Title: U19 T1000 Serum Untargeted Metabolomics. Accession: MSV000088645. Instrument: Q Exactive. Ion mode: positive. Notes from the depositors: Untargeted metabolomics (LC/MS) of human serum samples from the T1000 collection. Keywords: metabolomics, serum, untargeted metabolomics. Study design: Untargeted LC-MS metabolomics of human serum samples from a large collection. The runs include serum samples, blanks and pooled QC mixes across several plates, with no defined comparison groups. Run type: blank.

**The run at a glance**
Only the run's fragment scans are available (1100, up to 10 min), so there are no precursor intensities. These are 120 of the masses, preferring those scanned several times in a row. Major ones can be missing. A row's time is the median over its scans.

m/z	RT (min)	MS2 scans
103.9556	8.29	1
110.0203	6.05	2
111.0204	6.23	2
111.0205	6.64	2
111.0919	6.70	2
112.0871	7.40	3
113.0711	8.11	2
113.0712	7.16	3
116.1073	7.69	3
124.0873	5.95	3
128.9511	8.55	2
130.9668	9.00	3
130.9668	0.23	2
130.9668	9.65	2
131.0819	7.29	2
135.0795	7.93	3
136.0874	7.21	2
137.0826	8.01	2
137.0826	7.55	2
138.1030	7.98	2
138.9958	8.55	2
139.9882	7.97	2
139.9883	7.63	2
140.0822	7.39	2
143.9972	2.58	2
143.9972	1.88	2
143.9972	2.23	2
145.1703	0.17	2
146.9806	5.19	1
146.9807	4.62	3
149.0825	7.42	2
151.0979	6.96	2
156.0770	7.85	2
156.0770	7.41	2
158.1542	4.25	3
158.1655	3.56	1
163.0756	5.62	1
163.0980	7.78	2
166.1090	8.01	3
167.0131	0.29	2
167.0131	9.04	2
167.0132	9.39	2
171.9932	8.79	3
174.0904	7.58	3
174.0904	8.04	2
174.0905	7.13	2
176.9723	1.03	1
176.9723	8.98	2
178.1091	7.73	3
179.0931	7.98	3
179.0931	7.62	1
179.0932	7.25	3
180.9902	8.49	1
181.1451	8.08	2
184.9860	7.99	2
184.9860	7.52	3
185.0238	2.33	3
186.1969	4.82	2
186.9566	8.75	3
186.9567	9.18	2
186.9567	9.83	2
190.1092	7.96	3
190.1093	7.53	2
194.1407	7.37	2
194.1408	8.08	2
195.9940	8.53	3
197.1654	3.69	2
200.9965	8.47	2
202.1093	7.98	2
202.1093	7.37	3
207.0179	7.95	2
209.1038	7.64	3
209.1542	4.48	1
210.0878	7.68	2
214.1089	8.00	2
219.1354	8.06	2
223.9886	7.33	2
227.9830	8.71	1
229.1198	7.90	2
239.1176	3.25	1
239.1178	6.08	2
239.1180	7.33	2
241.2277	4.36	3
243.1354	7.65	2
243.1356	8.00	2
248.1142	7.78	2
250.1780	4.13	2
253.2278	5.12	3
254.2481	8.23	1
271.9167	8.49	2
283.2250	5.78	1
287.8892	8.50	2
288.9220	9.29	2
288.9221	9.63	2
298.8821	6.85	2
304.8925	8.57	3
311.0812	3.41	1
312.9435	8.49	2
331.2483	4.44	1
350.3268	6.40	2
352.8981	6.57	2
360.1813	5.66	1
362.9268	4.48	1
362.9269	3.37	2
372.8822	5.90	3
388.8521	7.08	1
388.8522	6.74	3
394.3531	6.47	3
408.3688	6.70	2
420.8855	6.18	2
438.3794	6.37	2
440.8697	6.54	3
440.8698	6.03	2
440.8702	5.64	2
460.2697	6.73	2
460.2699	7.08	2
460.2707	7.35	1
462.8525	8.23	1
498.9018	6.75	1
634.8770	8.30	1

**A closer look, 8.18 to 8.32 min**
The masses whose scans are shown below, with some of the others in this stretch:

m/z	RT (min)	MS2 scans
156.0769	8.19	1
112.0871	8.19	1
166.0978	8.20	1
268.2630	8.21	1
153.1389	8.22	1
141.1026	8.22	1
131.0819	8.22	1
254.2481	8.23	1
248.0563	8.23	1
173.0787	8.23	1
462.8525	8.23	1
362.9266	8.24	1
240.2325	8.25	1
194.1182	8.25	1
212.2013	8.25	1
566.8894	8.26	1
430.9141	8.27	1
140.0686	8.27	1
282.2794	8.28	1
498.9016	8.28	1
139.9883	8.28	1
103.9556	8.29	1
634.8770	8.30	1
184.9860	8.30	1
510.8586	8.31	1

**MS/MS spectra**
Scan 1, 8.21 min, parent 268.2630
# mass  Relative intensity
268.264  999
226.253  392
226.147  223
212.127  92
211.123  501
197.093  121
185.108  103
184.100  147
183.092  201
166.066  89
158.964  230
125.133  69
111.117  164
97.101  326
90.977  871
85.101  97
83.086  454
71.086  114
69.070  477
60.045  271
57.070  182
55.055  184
Ion formula probably C17H34NO+. (p = 0.80).
Chance of each structure for C17H33NO [M+H]+: 20% N-[(E)-pentadec-2-enyl]acetamide, CCCCCCCCCCCCC=CCNC(C)=O; 80% other
Peaks: 55.055 C4H7+; 57.070 C4H9+; 60.045 C2H6NO+; 69.070 C5H9+; 71.086 C5H11+; 83.086 C6H11+; 85.101 C6H13+; 97.101 C7H13+; 111.117 C8H15+; 125.133 C9H17+; 226.253 C15H32N+ (C2H2O lost); 268.264 C17H34NO+ precursor

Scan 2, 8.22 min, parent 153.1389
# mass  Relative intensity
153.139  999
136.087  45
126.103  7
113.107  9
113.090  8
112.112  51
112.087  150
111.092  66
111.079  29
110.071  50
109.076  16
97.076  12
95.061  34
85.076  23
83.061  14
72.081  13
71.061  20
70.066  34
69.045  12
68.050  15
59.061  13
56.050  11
The ion is C9H17N2+.

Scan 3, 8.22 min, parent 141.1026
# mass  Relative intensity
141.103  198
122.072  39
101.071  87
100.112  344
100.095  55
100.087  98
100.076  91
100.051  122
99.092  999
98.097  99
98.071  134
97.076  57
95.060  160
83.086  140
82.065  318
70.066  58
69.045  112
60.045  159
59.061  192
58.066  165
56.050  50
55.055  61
Ion C7H13N2O+, likely [M+H]+ of C7H12N2O; structure open. (p = 0.85).
Peaks: 55.055 C4H7+ (C3H6N2O lost); 56.050 C3H6N+ (C4H7NO lost); 58.066 C3H8N+ (C4H5NO lost); 59.061 C2H7N2+ (C5H6O lost); 60.045 C2H6NO+ (C5H7N lost); 69.045 C3H5N2+ (C4H8O lost); 70.066 C4H8N+ (C3H5NO lost); 82.065 C5H8N+ (C2H5NO lost); 83.086 C6H11+ (CH2N2O lost); 95.060 C5H7N2+ (C2H6O lost); 97.076 C5H9N2+ (C2H4O lost); 98.097 C6H12N+ (HNCO lost); 99.092 C5H11N2+ (C2H2O lost); 100.076 C5H10NO+ (C2H3N lost); 101.071 C4H9N2O+ (C3H4 lost); 141.103 C7H13N2O+ precursor

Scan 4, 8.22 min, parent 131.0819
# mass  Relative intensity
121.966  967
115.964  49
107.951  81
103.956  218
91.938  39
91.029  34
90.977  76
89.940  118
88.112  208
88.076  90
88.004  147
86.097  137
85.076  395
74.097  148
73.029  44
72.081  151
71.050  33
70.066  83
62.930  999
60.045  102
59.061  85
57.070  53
Ion formula probably C5H11N2O2+. Much of the strong signal is not assigned to this ion.

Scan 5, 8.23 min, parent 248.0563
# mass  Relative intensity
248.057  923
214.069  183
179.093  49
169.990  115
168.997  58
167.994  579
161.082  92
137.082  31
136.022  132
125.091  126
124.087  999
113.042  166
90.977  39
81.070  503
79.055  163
Precursor loses H2S to 214.069. By mass alone: 79.055 C6H7+.

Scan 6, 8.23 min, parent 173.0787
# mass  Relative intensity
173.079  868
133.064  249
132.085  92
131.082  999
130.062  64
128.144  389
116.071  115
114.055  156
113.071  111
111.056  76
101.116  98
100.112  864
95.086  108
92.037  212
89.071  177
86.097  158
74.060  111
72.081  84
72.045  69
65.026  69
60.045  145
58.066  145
By mass alone: 131.082 C5H11N2O2+, 116.071 C5H10NO2+, 114.055 C5H8NO2+, 113.071 C5H9N2O+, 111.056 C5H7N2O+.

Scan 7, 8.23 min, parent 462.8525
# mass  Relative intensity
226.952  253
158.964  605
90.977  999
Probably not a sample metabolite as such: salt cluster ion, C4H8O10Cl2Na6K+. (p = 0.87)

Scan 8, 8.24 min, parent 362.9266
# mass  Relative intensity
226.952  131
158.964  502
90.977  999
Likely salt cluster ion. (p = 0.94)

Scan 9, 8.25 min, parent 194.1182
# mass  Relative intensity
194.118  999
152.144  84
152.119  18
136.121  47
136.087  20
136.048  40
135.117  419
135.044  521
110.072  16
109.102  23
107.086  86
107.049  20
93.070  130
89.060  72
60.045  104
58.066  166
Ion formula probably C11H16NO2+. (p = 0.80).
Peaks: 58.066 C3H8N+; 60.045 C2H6NO+; 93.070 C7H9+; 107.086 C8H11+ (C3H5NO2 lost); 109.102 C8H13+ (C3H3NO2 lost); 135.044 C8H7O2+ (C3H9N lost); 135.117 C10H15+ (CHNO2 lost); 194.118 C11H16NO2+ precursor

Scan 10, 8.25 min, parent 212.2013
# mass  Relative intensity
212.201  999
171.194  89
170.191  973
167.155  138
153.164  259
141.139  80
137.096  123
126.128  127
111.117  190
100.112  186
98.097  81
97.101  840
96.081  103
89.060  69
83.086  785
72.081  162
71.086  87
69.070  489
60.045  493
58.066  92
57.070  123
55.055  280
Ion C13H26NO+, likely [M+H]+ of C13H25NO; structure open. (p = 0.75).
Chance of each structure for C13H25NO [M+H]+: 18% N-[(E)-undec-2-enyl]acetamide, CCCCCCCCC=CCNC(C)=O; 82% other
Peaks: 55.055 C4H7+; 57.070 C4H9+; 58.066 C3H8N+; 60.045 C2H6NO+; 69.070 C5H9+; 71.086 C5H11+; 72.081 C4H10N+; 83.086 C6H11+; 96.081 C6H10N+; 97.101 C7H13+; 98.097 C6H12N+; 100.112 C6H14N+; 111.117 C8H15+; 126.128 C8H16N+ (C5H10O lost); 153.164 C11H21+ (C2H5NO lost); 170.191 C11H24N+ (C2H2O lost); 212.201 C13H26NO+ precursor

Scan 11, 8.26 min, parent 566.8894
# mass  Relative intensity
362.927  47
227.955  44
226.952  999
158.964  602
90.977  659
Likely salt cluster ion. (p = 0.80)

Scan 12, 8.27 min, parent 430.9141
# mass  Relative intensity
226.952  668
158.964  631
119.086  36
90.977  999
Likely salt cluster ion. (p = 0.84)

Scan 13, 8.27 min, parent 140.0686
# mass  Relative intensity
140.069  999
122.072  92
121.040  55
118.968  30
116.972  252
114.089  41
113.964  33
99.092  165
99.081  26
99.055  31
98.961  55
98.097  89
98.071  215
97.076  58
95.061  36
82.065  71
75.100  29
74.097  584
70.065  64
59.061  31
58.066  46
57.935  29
By mass alone: 99.055 C4H7N2O+, 98.071 C4H8N3+, 95.061 C5H7N2+, 70.065 C4H8N+, 59.061 C2H7N2+, 58.066 C3H8N+.

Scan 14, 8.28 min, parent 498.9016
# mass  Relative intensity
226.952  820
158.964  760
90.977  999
Likely salt cluster ion. (p = 0.96)

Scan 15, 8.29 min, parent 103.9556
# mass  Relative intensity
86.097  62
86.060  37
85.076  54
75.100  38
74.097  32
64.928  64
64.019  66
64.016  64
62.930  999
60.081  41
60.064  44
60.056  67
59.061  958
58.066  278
Unassigned.

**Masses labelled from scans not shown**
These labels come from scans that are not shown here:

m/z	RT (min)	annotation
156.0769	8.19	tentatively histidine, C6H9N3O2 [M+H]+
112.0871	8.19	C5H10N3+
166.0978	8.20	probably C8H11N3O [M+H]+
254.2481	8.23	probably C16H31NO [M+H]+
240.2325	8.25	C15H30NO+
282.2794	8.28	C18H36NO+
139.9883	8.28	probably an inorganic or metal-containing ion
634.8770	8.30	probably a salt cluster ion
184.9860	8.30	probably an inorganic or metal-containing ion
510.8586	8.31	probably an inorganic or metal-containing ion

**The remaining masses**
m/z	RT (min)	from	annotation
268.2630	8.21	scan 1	tentatively C17H34NO+
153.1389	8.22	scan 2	probably C9H17N2+
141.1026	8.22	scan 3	probably C7H12N2O [M+H]+
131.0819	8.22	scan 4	tentatively C5H11N2O2+ (the spectrum may be mixed)
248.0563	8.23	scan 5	unknown
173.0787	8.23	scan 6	unknown
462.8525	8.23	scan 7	probably a salt cluster ion
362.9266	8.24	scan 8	probably a salt cluster ion
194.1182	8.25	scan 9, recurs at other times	tentatively C11H16NO2+ (perhaps background, or a peak's tail)
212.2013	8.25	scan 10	probably C13H25NO [M+H]+
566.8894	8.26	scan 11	probably a salt cluster ion
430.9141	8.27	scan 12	probably a salt cluster ion
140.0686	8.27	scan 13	unknown
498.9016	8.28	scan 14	probably a salt cluster ion
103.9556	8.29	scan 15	unknown